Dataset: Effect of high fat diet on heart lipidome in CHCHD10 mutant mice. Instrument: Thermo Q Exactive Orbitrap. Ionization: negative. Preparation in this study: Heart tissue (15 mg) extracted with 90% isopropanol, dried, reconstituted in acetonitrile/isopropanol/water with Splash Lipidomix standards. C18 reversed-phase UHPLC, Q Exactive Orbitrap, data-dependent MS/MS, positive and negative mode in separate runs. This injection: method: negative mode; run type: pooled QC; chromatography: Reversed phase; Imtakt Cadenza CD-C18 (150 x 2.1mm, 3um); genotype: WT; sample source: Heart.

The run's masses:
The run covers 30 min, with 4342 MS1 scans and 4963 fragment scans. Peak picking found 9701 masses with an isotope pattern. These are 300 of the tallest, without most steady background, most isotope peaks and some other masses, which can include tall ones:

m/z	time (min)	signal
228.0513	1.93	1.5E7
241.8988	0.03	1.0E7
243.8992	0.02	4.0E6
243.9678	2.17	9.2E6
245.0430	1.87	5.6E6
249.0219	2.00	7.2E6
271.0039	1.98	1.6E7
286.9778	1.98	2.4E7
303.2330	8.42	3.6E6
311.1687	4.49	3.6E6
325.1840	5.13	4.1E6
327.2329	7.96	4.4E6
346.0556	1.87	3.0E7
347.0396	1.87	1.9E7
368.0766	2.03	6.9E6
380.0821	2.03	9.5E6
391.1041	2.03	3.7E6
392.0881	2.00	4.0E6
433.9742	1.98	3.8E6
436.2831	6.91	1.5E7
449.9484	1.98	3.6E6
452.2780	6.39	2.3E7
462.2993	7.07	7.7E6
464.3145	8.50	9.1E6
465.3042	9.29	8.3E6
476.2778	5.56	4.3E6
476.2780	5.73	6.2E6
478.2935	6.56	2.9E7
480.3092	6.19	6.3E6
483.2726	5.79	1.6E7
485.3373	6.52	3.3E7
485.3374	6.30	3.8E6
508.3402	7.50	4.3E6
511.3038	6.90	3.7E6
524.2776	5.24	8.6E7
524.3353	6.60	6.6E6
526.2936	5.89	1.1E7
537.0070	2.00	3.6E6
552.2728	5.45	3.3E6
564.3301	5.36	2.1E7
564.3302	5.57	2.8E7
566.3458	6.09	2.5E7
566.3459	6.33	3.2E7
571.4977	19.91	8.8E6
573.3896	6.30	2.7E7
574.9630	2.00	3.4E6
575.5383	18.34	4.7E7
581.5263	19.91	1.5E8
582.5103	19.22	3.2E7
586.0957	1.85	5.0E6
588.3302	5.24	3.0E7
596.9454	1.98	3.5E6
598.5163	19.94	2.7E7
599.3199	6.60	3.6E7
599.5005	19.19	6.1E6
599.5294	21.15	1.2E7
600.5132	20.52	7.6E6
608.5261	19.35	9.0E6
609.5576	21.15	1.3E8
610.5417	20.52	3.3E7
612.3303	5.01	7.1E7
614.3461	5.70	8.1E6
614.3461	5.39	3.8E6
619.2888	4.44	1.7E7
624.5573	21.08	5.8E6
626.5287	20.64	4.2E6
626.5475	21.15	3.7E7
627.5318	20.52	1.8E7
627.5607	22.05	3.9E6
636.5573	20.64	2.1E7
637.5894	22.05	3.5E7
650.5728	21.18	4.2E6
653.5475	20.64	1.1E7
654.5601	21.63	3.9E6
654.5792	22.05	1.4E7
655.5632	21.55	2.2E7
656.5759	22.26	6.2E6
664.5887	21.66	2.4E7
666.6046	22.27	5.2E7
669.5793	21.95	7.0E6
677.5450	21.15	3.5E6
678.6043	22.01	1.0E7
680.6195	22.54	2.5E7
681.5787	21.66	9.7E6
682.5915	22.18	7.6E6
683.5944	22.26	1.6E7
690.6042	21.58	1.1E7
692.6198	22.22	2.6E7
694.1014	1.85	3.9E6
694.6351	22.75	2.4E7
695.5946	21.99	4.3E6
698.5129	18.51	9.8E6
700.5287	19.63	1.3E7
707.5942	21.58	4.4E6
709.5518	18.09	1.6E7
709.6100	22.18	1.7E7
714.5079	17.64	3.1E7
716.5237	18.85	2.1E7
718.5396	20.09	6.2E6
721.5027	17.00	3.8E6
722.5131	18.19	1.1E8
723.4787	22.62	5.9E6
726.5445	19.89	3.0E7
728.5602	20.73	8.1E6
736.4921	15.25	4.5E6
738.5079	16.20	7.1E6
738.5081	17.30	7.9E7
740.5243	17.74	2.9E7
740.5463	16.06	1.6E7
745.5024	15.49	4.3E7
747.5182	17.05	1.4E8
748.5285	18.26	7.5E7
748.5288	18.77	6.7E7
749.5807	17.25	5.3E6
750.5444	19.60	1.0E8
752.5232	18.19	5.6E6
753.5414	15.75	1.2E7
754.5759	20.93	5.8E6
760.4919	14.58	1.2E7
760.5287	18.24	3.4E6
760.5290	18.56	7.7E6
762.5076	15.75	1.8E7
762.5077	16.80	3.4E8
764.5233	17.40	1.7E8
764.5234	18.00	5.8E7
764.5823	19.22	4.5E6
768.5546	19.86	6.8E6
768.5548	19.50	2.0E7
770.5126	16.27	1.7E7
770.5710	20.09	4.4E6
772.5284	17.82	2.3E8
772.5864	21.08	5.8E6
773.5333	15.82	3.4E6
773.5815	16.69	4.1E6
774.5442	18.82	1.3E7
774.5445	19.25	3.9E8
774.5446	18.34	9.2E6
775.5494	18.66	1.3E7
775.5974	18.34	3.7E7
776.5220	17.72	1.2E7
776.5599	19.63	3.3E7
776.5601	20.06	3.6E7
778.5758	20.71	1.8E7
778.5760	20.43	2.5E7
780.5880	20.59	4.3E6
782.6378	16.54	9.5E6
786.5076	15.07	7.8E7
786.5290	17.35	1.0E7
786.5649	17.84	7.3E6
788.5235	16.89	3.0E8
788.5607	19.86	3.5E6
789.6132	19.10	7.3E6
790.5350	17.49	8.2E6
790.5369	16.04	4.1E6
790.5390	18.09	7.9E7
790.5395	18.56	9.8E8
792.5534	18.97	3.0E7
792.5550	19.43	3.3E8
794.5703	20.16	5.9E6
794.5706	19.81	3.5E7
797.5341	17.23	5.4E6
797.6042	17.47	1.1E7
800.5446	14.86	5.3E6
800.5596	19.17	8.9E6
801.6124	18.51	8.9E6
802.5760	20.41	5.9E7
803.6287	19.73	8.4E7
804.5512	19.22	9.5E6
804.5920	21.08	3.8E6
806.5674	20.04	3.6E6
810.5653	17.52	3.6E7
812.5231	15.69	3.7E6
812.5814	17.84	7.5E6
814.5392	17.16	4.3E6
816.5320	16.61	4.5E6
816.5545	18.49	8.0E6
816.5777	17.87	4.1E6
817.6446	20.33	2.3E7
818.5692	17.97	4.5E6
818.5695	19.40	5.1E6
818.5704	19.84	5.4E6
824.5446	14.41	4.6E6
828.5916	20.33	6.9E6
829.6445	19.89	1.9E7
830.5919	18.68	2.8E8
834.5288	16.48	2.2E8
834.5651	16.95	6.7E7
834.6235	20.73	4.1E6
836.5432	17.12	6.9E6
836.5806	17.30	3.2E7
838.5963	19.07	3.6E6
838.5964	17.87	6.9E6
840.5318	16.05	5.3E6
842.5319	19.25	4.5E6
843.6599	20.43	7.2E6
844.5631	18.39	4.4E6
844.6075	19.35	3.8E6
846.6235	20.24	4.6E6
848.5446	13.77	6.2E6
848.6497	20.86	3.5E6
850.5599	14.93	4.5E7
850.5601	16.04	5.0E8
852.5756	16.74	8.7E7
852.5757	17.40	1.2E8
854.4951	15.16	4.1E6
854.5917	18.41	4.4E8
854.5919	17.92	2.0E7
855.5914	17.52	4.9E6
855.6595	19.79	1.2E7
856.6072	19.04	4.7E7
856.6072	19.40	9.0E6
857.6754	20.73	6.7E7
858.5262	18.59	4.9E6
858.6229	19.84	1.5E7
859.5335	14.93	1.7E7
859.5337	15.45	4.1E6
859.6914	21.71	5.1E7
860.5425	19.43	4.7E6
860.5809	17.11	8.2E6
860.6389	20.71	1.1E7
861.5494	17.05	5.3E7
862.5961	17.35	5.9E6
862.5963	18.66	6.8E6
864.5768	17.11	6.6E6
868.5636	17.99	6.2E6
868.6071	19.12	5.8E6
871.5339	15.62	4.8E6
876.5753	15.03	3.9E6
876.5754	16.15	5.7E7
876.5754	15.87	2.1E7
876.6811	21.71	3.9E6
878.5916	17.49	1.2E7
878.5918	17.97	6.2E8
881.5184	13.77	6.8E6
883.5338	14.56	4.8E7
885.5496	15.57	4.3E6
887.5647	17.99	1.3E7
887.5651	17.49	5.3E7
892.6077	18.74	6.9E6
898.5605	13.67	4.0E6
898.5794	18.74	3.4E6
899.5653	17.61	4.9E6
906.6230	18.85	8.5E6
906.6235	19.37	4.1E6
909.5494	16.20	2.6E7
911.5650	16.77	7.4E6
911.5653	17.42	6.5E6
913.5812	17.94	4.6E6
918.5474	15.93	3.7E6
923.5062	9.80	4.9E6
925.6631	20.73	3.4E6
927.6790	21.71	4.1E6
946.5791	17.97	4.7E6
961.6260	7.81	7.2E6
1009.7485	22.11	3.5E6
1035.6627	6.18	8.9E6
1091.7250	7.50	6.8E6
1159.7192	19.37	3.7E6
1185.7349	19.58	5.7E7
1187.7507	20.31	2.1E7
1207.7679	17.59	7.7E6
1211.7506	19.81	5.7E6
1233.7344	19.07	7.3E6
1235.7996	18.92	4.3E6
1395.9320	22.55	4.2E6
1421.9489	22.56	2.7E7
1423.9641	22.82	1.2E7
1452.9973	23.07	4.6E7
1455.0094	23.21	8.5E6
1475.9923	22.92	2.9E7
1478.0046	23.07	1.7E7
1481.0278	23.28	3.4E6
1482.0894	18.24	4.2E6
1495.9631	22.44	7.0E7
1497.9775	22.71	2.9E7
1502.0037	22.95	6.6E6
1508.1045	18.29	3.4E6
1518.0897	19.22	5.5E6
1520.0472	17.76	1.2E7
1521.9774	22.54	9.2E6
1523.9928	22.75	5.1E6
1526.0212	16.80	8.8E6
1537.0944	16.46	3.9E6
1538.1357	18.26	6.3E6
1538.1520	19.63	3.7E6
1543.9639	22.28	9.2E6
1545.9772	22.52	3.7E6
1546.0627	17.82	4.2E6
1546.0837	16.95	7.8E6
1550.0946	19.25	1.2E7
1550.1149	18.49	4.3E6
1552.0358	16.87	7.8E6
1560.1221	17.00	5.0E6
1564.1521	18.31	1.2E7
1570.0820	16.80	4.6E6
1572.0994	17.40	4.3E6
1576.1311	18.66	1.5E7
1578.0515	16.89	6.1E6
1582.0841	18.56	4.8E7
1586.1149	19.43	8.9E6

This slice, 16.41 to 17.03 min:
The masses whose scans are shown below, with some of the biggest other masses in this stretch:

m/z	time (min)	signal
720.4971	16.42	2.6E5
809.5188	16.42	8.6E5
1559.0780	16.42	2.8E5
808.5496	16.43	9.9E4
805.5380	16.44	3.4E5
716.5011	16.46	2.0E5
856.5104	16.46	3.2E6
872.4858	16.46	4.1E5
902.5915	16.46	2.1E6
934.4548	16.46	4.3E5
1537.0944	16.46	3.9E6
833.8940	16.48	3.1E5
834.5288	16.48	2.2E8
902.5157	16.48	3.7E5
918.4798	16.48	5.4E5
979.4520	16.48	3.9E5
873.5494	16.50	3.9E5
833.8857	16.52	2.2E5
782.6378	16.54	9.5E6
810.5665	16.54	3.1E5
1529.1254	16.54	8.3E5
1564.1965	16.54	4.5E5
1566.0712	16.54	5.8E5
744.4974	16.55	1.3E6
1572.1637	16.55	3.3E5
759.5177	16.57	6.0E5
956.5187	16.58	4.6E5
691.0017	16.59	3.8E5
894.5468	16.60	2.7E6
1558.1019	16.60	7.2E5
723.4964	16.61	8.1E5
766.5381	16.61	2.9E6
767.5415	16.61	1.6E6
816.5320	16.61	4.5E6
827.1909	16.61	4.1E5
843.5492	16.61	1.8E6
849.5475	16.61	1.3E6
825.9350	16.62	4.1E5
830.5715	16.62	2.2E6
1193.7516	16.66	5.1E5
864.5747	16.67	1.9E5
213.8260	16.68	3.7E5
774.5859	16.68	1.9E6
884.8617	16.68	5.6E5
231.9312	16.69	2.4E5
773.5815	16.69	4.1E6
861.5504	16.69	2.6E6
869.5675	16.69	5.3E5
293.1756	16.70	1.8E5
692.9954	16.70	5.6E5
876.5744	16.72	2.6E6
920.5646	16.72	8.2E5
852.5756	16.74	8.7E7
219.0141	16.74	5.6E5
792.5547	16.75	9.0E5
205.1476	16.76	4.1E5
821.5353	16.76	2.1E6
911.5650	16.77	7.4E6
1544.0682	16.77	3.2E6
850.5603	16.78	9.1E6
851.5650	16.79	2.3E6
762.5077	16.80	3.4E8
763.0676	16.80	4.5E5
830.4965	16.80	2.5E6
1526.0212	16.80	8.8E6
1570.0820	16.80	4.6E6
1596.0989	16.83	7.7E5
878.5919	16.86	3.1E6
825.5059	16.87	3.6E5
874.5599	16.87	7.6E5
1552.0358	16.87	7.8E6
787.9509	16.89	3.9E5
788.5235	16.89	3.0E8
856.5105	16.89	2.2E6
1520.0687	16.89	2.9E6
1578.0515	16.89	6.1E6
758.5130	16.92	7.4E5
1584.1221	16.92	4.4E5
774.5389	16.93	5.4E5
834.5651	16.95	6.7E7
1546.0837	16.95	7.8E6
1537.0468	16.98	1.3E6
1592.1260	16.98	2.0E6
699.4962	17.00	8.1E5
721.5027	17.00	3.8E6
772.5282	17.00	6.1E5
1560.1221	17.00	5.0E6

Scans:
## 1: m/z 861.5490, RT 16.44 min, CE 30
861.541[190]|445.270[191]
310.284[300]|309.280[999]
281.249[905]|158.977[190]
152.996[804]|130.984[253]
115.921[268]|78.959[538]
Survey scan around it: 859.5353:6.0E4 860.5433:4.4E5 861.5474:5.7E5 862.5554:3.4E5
Likely the lipid PI 36:2 (C45H83O13P, [M-H]-).
Fragment ions:
  m/z 78.959 O3P-
  m/z 152.996 C3H6O5P-
  m/z 281.249 C18H33O2-
  m/z 309.280 C20H37O2-
  m/z 861.541 C45H82O13P- precursor

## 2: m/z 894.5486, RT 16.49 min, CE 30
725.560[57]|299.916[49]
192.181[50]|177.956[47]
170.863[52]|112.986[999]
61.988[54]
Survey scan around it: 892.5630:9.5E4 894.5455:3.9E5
Ion formula probably C48H81NO12P-. Another ion of the same compound would help confirm this. Some main peaks are unassigned, so the spectrum may be mixed.

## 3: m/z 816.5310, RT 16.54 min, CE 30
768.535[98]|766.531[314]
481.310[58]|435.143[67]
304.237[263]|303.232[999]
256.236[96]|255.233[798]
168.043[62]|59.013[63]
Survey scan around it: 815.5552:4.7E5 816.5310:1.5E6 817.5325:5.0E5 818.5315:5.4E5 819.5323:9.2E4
Likely the lipid PC 36:4 (C44H80NO8P, [M+Cl]-).
Fragment ions:
  m/z 59.013 C2H3O2-
  m/z 255.233 C16H31O2-
  m/z 303.232 C20H31O2-
  m/z 481.310 C28H46ClO4-

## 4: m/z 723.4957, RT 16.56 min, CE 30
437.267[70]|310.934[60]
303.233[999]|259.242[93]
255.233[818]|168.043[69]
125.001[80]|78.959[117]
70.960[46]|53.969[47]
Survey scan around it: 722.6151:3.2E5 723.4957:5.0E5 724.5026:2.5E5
Likely formula C41H73O8P ([M-H]-, ion C41H72O8P-).
Fragment ions:
  m/z 78.959 O3P-
  m/z 125.001 C2H6O4P-
  m/z 255.233 C16H31O2-
  m/z 303.233 C20H31O2-
  m/z 437.267 C21H42O7P-
Chance of each structure for C41H73O8P [M-H]-:
  CCCCCC=CCC=CCC=CCC=CCCCC(=O)OC(COC(=O)CCCCCCCCCCCCCCC)COP(=O)(O)OCC (0.45)
  CCC=CCC=CCC=CCCCCCCCC(=O)OC(COC(=O)CCCCCCCC=CCCCCCCCC)COP(=O)(O)OCC (0.12)
  not listed (0.43)

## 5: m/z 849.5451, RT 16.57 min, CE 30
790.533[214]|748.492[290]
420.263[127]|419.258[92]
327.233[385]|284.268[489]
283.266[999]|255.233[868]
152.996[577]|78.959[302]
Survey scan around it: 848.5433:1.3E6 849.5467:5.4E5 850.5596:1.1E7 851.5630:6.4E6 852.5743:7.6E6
Ion formula probably C47H79NO10P-. What was isolated is the M+1 isotope of that ion.

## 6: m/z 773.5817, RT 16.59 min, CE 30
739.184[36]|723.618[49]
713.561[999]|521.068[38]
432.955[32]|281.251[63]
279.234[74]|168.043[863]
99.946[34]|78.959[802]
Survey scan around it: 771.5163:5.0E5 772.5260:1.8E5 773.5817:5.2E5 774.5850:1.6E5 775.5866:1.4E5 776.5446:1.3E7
SM 36:2;O2, C41H81N2O6P, [M+HCOO]-; sphingomyelin by its class-specific fragments.
Fragment ions:
  m/z 78.959 O3P-
  m/z 168.043 C4H11NO4P-
  m/z 713.561 C40H78N2O6P-

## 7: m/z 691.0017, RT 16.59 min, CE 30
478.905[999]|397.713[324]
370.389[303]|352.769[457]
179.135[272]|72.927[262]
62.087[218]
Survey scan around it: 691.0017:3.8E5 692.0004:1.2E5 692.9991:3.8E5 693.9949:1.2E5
Reads as inorganic or metal-containing ion.

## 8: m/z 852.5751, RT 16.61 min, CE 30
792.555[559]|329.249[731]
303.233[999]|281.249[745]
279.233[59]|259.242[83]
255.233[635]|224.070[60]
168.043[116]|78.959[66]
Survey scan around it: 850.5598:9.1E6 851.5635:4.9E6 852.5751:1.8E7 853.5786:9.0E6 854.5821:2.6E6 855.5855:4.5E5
PC 38:5, C46H82NO8P, [M+HCOO]-; phosphatidylcholine by its class-specific fragments.
Fragment ions:
  m/z 78.959 O3P-
  m/z 168.043 C4H11NO4P-
  m/z 224.070 C7H15NO5P-
  m/z 255.233 C16H31O2-
  m/z 279.233 C18H31O2-
  m/z 281.249 C18H33O2-
  m/z 303.233 C20H31O2-
  m/z 329.249 C22H33O2-
  m/z 792.555 C45H79NO8P-

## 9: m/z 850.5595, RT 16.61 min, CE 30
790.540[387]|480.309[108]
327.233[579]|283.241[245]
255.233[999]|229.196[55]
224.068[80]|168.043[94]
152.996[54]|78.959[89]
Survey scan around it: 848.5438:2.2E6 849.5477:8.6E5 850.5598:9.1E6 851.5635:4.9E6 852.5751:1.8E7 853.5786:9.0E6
PC 16:0_22:6, C46H80NO8P, [M+HCOO]-; phosphatidylcholine by its class-specific fragments.
Fragment ions:
  m/z 78.959 O3P-
  m/z 152.996 C3H6O5P-
  m/z 168.043 C4H11NO4P-
  m/z 229.196 C17H25-
  m/z 255.233 C16H31O2-
  m/z 327.233 C22H31O2-
  m/z 480.309 C23H47NO7P-
  m/z 790.540 C45H77NO8P-

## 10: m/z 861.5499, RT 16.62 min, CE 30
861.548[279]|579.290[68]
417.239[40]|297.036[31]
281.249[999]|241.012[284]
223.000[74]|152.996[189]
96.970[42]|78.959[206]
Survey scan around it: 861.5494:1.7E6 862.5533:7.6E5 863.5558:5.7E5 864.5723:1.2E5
[M-H]- of PI 18:1_18:1, C45H83O13P (rule-based lipid annotation). Double-bond positions are not determined.
Fragment ions:
  m/z 78.959 O3P-
  m/z 96.970 H2O4P-
  m/z 152.996 C3H6O5P-
  m/z 241.012 C6H10O8P-
  m/z 281.249 C18H33O2-
  m/z 861.548 C45H82O13P- precursor

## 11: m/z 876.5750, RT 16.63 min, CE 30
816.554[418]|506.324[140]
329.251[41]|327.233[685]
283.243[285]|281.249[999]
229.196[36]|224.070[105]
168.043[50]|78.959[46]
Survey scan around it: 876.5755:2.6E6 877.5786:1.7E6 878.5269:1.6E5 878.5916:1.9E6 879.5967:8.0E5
Lipid: PC 18:1_22:6 (C48H82NO8P, [M+HCOO]-).
Fragment ions:
  m/z 78.959 O3P-
  m/z 168.043 C4H11NO4P-
  m/z 224.070 C7H15NO5P-
  m/z 281.249 C18H33O2-
  m/z 283.243 C21H31-
  m/z 327.233 C22H31O2-
  m/z 506.324 C25H49NO7P-
  m/z 816.554 C47H79NO8P-

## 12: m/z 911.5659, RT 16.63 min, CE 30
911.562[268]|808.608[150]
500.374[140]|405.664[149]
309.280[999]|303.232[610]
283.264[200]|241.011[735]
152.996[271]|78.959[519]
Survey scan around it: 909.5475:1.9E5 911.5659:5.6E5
Fragments are those of a phosphatidylinositol. Mass fits PI 20:1_20:4, C49H85O13P, as [M-H]-. Chain lengths come from the fragments; sn-positions and double-bond positions are open.
Fragment ions:
  m/z 78.959 O3P-
  m/z 152.996 C3H6O5P-
  m/z 241.011 C6H10O8P-
  m/z 283.264 C18H35O2-
  m/z 303.232 C20H31O2-
  m/z 309.280 C20H37O2-
  m/z 808.608 C47H84O10-•
  m/z 911.562 C49H84O13P- precursor

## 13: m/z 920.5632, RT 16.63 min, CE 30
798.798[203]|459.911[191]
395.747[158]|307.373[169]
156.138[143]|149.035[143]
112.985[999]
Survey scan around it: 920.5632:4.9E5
Appears at about the same time as scan 8, and together they fit one molecule, C46H82NO8P, as [M+HCOO]- there and [M+HCOO+HCOONa]- here. The ion is then C48H84NNaO12P-.
Fragment ions:
  m/z 112.985 C2H2NaO4-
  m/z 149.035 C3H11NaO3P-

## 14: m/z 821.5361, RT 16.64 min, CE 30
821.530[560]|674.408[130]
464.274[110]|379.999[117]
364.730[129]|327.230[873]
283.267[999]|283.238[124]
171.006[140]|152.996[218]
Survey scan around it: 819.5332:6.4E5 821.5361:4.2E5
Composition C46H78O10P-; not identified further.

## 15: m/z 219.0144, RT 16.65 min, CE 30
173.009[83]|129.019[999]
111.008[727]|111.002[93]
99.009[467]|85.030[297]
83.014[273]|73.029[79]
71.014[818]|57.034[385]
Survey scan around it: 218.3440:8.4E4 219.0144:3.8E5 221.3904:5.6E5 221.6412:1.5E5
Composition C7H7O8-; not identified further.
Fragment ions:
  m/z 57.034 C3H5O-
  m/z 71.014 C3H3O2-
  m/z 73.029 C3H5O2-
  m/z 83.014 C4H3O2-
  m/z 85.030 C4H5O2-
  m/z 99.009 C4H3O3-
  m/z 111.008 C5H3O3-
  m/z 129.019 C5H5O4-
  m/z 173.009 C6H5O6-

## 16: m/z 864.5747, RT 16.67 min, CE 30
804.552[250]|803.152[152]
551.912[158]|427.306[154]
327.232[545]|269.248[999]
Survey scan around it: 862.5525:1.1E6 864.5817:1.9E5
Fragments are those of a phosphatidylcholine. Mass fits PC 17:0_22:6, C47H82NO8P, as [M+HCOO]-.
Fragment ions:
  m/z 269.248 C17H33O2-
  m/z 327.232 C22H31O2-
  m/z 427.306 C24H43O6-

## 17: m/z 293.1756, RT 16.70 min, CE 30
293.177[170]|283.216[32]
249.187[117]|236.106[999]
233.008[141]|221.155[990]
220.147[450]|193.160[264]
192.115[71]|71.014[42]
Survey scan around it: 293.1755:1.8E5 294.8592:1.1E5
Likely CC(C)(C)C1=CC(O)(CCC(=O)O)C=C(C(C)(C)C)C1=O or a close isomer (C17H26O4, [M-H]-). Likely class: Prenol lipids.
Fragment ions:
  m/z 71.014 C3H3O2-
  m/z 193.160 C13H21O-
  m/z 220.147 C14H20O2-•
  m/z 221.155 C14H21O2-
  m/z 236.106 C13H16O4-•
  m/z 249.187 C16H25O2-
  m/z 293.177 C17H25O4- precursor
Chance of each structure for C17H26O4 [M-H]-:
  CC(C)(C)C1=CC(O)(CCC(=O)O)C=C(C(C)(C)C)C1=O (0.44)
  not listed (0.56)

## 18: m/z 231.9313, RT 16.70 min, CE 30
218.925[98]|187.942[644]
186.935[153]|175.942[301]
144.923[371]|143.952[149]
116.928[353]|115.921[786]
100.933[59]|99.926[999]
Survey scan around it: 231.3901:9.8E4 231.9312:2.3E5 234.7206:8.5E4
Reads as inorganic or metal-containing ion.

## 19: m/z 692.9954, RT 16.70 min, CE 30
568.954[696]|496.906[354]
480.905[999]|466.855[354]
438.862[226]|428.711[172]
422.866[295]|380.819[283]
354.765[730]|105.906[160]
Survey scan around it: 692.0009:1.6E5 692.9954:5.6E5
Reads as inorganic or metal-containing ion.

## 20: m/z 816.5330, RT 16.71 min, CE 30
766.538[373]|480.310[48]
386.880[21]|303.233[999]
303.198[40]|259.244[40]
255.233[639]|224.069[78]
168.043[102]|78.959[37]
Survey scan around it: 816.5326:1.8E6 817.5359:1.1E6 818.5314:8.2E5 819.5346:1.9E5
Likely the lipid PC 36:4 (C44H80NO8P, [M+Cl]-).
Fragment ions:
  m/z 255.233 C16H31O2-
  m/z 303.233 C20H31O2-

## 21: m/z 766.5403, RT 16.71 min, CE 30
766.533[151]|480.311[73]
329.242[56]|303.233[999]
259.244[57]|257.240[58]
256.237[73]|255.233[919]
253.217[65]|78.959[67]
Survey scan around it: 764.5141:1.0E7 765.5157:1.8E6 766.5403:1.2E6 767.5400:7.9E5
Elutes with scan 20, which has this ion among its fragments, so it may be a piece formed before the scan. Without that clue: Likely formula C43H78NO8P ([M-H]-, ion C43H77NO8P-).
Fragment ions:
  m/z 78.959 O3P-
  m/z 253.217 C16H29O2-
  m/z 255.233 C16H31O2-
  m/z 259.244 C19H31-
  m/z 303.233 C20H31O2-
  m/z 480.311 C23H47NO7P-
  m/z 766.533 C43H77NO8P- precursor
Chance of each structure for C43H78NO8P [M-H]-:
  CCCCCC=CCC=CCC=CCC=CCCCC(=O)OC(COC(=O)CCCCCCCCCCCCCCC)COP(=O)(O)OCCN(C)C (0.17)
  CCC=CCC=CCC=CCC=CCCCCCCC(=O)OCC(COP(=O)(O)OCCN(C)C)OC(=O)CCCCCCCCCCCCCCC (0.06)
  not listed (0.77)

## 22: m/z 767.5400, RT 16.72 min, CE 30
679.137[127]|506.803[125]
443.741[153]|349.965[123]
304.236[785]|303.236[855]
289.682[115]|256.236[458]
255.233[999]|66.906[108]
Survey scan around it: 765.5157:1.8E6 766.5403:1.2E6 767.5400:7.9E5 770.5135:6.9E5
Composition C43H77NO8P-; not identified further. What was isolated is the M+1 isotope of that ion.

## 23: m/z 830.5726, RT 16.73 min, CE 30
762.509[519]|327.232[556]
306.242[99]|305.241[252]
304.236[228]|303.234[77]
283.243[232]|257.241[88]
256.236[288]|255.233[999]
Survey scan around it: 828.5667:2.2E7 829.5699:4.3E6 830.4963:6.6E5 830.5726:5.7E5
Tentatively the lipid PC 40:7 (C48H82NO8P, [M-H]-). Another ion of the same compound would help confirm this. The spectrum may be mixed.
Fragment ions:
  m/z 255.233 C16H31O2-
  m/z 283.243 C21H31-
  m/z 303.234 C20H31O2-
  m/z 327.232 C22H31O2-
  m/z 762.509 C43H73NO8P-

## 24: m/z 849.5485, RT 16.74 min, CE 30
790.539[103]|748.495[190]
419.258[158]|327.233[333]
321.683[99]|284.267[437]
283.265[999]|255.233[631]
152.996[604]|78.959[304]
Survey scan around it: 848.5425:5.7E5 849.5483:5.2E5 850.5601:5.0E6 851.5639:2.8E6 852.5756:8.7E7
Ion formula probably C47H79NO10P-. What was isolated is the M+1 isotope of that ion.

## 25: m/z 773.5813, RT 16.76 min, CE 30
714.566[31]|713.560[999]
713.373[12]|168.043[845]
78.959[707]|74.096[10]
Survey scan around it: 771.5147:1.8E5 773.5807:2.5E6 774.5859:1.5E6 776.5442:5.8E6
sphingomyelin; SM 36:2;O2; C41H81N2O6P; [M+HCOO]-.
Fragment ions:
  m/z 78.959 O3P-
  m/z 168.043 C4H11NO4P-
  m/z 713.560 C40H78N2O6P-

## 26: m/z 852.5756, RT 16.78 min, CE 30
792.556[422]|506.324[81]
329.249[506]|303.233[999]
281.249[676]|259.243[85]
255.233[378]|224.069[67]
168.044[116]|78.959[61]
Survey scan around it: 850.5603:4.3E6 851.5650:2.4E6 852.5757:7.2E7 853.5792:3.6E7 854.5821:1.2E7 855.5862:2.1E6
PC 38:5, C46H82NO8P, [M+HCOO]-; phosphatidylcholine by its class-specific fragments.
Fragment ions:
  m/z 78.959 O3P-
  m/z 168.044 C4H11NO4P-
  m/z 224.069 C7H15NO5P-
  m/z 255.233 C16H31O2-
  m/z 259.243 C19H31-
  m/z 281.249 C18H33O2-
  m/z 303.233 C20H31O2-
  m/z 329.249 C22H33O2-
  m/z 506.324 C25H49NO7P-
  m/z 792.556 C45H79NO8P-

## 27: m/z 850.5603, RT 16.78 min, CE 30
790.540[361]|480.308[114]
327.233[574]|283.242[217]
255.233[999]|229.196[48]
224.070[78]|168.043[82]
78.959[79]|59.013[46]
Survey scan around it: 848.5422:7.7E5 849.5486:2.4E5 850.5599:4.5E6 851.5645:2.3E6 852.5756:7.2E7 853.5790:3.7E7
Fragments are those of a phosphatidylcholine. Mass fits PC 16:0_22:6, C46H80NO8P, as [M+HCOO]-.
Fragment ions:
  m/z 59.013 C2H3O2-
  m/z 78.959 O3P-
  m/z 168.043 C4H11NO4P-
  m/z 224.070 C7H15NO5P-
  m/z 229.196 C17H25-
  m/z 255.233 C16H31O2-
  m/z 327.233 C22H31O2-
  m/z 480.308 C23H47NO7P-
  m/z 790.540 C45H77NO8P-

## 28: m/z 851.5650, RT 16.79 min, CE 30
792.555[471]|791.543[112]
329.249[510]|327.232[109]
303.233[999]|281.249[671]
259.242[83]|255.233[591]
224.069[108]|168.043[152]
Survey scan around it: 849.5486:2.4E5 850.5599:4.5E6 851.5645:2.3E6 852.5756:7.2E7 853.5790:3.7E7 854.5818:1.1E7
Likely the lipid PC 38:6 (C46H80NO8P, [M+HCOO]-). What was isolated is the M+1 isotope of that ion.

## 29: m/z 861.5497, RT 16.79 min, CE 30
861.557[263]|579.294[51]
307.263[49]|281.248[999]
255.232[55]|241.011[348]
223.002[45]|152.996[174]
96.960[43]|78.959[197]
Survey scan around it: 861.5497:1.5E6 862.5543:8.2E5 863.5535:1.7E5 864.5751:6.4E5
Level 3: PI 18:1_18:1 | C45H83O13P | [M-H]-. Double-bond positions are not determined.
Fragment ions:
  m/z 78.959 O3P-
  m/z 152.996 C3H6O5P-
  m/z 223.002 C6H8O7P-
  m/z 241.011 C6H10O8P-
  m/z 255.232 C16H31O2-
  m/z 281.248 C18H33O2-
  m/z 307.263 C20H35O2-
  m/z 579.294 C27H48O11P-
  m/z 861.557 C45H82O13P- precursor

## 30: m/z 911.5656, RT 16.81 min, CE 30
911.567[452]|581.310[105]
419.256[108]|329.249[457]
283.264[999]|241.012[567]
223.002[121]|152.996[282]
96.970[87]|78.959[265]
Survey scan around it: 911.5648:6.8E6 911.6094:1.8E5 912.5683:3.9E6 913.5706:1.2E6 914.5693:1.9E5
Lipid: PI 18:0_22:5 (C49H85O13P, [M-H]-).
Fragment ions:
  m/z 78.959 O3P-
  m/z 96.970 H2O4P-
  m/z 152.996 C3H6O5P-
  m/z 223.002 C6H8O7P-
  m/z 241.012 C6H10O8P-
  m/z 283.264 C18H35O2-
  m/z 329.249 C22H33O2-
  m/z 419.256 C21H40O6P-
  m/z 581.310 C27H50O11P-
  m/z 911.567 C49H84O13P- precursor

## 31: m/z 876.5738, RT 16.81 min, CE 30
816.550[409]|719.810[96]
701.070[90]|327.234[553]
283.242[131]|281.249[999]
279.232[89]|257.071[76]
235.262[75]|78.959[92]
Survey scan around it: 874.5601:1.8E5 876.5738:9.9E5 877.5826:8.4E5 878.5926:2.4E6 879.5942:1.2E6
Level 3: PC 18:1_22:6 | C48H82NO8P | [M+HCOO]-.
Fragment ions:
  m/z 78.959 O3P-
  m/z 279.232 C18H31O2-
  m/z 281.249 C18H33O2-
  m/z 283.242 C21H31-

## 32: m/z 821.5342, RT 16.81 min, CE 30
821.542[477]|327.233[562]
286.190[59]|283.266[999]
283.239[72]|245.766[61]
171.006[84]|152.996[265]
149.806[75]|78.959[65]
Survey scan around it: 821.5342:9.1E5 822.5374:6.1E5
Composition C46H78O10P-; not identified further.

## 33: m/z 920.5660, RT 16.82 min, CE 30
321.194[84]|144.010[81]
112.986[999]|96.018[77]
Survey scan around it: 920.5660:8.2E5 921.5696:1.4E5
This mass peaks at the same time as that of scan 8, and the two masses fit one molecule, C46H82NO8P, as [M+HCOO]- there and [M+HCOO+HCOONa]- here. From this scan alone: Ion formula probably C50H83NO12P-. Some main peaks are unassigned, so the spectrum may be mixed.

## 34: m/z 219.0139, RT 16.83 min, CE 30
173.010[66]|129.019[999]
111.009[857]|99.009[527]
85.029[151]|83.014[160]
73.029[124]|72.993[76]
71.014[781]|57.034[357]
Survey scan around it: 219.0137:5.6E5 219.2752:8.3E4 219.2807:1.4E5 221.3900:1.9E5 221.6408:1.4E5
Composition C7H7O8-; not identified further.
Fragment ions:
  m/z 57.034 C3H5O-
  m/z 71.014 C3H3O2-
  m/z 72.993 C2HO3-
  m/z 73.029 C3H5O2-
  m/z 83.014 C4H3O2-
  m/z 85.029 C4H5O2-
  m/z 99.009 C4H3O3-
  m/z 111.009 C5H3O3-
  m/z 129.019 C5H5O4-
  m/z 173.010 C6H5O6-

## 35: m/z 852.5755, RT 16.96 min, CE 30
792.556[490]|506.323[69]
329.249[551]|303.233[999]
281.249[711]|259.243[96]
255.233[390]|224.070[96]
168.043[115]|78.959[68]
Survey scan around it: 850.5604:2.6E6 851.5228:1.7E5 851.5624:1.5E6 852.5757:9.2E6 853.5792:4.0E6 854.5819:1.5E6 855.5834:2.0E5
PC 38:5, C46H82NO8P, [M+HCOO]-; phosphatidylcholine by its class-specific fragments. Sum composition; the individual chains are not resolved.
Fragment ions:
  m/z 78.959 O3P-
  m/z 168.043 C4H11NO4P-
  m/z 224.070 C7H15NO5P-
  m/z 255.233 C16H31O2-
  m/z 259.243 C19H31-
  m/z 281.249 C18H33O2-
  m/z 303.233 C20H31O2-
  m/z 329.249 C22H33O2-
  m/z 792.556 C45H79NO8P-

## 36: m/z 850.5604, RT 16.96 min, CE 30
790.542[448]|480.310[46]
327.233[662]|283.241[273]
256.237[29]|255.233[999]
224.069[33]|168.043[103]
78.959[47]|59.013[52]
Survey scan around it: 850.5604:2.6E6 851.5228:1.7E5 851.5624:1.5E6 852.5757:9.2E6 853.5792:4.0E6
Level 3: PC 16:0_22:6 | C46H80NO8P | [M+HCOO]-.
Fragment ions:
  m/z 59.013 C2H3O2-
  m/z 78.959 O3P-
  m/z 168.043 C4H11NO4P-
  m/z 255.233 C16H31O2-
  m/z 327.233 C22H31O2-
  m/z 480.310 C23H47NO7P-
  m/z 790.542 C45H77NO8P-

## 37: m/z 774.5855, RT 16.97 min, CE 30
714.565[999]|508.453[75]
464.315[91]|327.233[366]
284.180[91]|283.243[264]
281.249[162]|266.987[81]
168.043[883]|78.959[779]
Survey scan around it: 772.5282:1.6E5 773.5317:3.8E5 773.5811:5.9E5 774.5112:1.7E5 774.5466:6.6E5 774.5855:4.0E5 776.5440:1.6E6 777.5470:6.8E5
Composition C42H82N2O8P-; not identified further. What was isolated is the M+1 isotope of that ion. The spectrum may be mixed.

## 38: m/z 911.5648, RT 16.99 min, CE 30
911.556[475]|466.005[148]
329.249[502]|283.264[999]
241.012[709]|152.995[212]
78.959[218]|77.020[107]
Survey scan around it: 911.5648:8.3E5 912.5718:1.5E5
phosphatidylinositol; PI 18:0_22:5; C49H85O13P; [M-H]-. Chain lengths come from the fragments; sn-positions and double-bond positions are open.
Fragment ions:
  m/z 78.959 O3P-
  m/z 152.995 C3H6O5P-
  m/z 241.012 C6H10O8P-
  m/z 283.264 C18H35O2-
  m/z 329.249 C22H33O2-
  m/z 911.556 C49H84O13P- precursor

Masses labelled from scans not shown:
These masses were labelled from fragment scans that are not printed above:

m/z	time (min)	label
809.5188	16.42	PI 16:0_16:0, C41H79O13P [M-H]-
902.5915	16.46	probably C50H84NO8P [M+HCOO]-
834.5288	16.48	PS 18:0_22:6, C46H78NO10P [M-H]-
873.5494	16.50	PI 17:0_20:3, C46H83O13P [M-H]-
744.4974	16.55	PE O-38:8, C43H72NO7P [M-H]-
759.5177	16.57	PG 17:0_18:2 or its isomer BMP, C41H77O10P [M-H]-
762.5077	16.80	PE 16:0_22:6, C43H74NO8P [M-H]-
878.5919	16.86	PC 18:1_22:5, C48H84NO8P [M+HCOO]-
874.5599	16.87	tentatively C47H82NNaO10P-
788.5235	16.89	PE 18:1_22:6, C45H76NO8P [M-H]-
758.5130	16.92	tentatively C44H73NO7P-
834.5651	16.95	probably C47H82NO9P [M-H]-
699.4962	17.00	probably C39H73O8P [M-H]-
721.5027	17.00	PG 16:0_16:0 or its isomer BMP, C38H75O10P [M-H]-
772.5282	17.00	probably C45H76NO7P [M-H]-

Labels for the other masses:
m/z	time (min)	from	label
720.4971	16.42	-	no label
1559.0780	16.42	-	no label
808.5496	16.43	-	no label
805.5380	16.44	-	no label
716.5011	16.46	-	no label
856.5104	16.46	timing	probably [M+Na-2H]- of the molecule that gives 834.5288 (PS 18:0_22:6)
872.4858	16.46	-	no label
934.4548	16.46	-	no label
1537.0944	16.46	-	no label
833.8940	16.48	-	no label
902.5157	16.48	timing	probably [M-H+HCOONa]- of the molecule that gives 834.5288 (PS 18:0_22:6)
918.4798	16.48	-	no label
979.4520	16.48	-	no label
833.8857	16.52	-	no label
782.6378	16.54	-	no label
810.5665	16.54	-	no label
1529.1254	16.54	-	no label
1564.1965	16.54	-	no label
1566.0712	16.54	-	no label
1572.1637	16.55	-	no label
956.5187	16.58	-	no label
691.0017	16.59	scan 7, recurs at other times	probably an inorganic or metal-containing ion (perhaps background, or a peak's tail)
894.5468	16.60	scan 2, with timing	tentatively C48H81NO12P- (the spectrum may be mixed), though it may just be [M+CF3COO]- of the molecule that gives 816.5320 (likely PC 36:4)
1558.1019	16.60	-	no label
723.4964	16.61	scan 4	probably C41H73O8P [M-H]-
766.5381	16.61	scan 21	probably C43H78NO8P [M-H]-
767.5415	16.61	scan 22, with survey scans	probably an isotope peak of 766.5381
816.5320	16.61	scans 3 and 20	likely PC 36:4, C44H80NO8P [M+Cl]-
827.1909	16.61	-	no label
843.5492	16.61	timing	probably [M+NO3]- of the molecule that gives 816.5320 (likely PC 36:4)
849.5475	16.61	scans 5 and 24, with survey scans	probably an isotope peak of 848.5430
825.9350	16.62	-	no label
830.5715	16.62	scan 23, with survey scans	probably an isotope peak of 826.5605, and not the ion that its scan alone suggests
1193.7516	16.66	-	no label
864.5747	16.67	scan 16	PC 17:0_22:6, C47H82NO8P [M+HCOO]-
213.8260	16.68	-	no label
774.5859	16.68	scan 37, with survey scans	probably an isotope peak of 773.5815
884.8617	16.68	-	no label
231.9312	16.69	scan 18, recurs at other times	probably an inorganic or metal-containing ion (perhaps background, or a peak's tail)
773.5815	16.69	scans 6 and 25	SM 36:2;O2, C41H81N2O6P [M+HCOO]-
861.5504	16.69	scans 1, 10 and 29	likely PI 36:2, C45H83O13P [M-H]-
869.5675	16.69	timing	probably [M+NO3]- of the molecule that gives 852.5756 (PC 38:5)
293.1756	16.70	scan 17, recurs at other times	likely CC(C)(C)C1=CC(O)(CCC(=O)O)C=C(C(C)(C)C)C1=O or an isomer, C17H26O4 [M-H]-, usually a lab contaminant (perhaps background, or a peak's tail)
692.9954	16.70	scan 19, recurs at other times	probably an inorganic or metal-containing ion (perhaps background, or a peak's tail)
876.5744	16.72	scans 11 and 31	PC 18:1_22:6, C48H82NO8P [M+HCOO]-
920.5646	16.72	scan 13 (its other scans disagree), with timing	probably [M+HCOO+HCOONa]- of the molecule that gives 852.5756 (PC 38:5)
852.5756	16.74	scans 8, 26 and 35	PC 38:5, C46H82NO8P [M+HCOO]-
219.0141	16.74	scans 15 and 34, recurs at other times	C7H7O8- (perhaps background, or a peak's tail)
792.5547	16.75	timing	probably an in-source fragment of the molecule that gives 852.5756 (PC 38:5)
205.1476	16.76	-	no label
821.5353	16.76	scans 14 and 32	probably C46H78O10P-
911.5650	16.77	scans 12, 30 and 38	PI 20:1_20:4, C49H85O13P [M-H]-
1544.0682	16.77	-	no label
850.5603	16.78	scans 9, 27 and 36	PC 16:0_22:6, C46H80NO8P [M+HCOO]-
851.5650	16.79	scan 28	perhaps an isotope peak of C47H81NO10P-
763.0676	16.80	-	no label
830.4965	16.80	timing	probably [M-H+HCOONa]- of the molecule that gives 762.5077 (PE 16:0_22:6)
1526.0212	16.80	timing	probably [2M-H]- of the molecule that gives 762.5077 (PE 16:0_22:6)
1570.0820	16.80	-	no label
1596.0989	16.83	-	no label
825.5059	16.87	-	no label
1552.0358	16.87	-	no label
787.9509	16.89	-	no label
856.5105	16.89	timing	probably [M-H+HCOONa]- of the molecule that gives 788.5235 (PE 18:1_22:6)
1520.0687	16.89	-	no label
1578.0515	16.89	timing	probably [2M-H]- of the molecule that gives 788.5235 (PE 18:1_22:6)
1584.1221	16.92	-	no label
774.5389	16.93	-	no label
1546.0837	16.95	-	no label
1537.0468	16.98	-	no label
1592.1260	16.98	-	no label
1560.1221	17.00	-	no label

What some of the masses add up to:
- At 16.48 min, 3 masses probably come from one molecule, PS 18:0_22:6 (C46H78NO10P): 834.5288 [M-H]-, 856.5104 [M+Na-2H]- and 902.5157 [M-H+HCOONa]-.
- At 16.61 min, 2 masses probably come from one molecule, likely PC 36:4 (C44H80NO8P): 816.5320 [M+Cl]- and 843.5492 [M+NO3]-.
- At 16.74 min, 4 masses probably come from one molecule, PC 38:5 (C46H82NO8P): 852.5756 [M+HCOO]-, 869.5675 [M+NO3]-, 920.5646 [M+HCOO+HCOONa]- and 792.5547 fragment.
- At 16.80 min, 3 masses probably come from one molecule, PE 16:0_22:6 (C43H74NO8P): 762.5077 [M-H]-, 830.4965 [M-H+HCOONa]- and 1526.0212 [2M-H]-.
- At 16.89 min, 3 masses probably come from one molecule, PE 18:1_22:6 (C45H76NO8P): 788.5235 [M-H]-, 856.5105 [M-H+HCOONa]- and 1578.0515 [2M-H]-.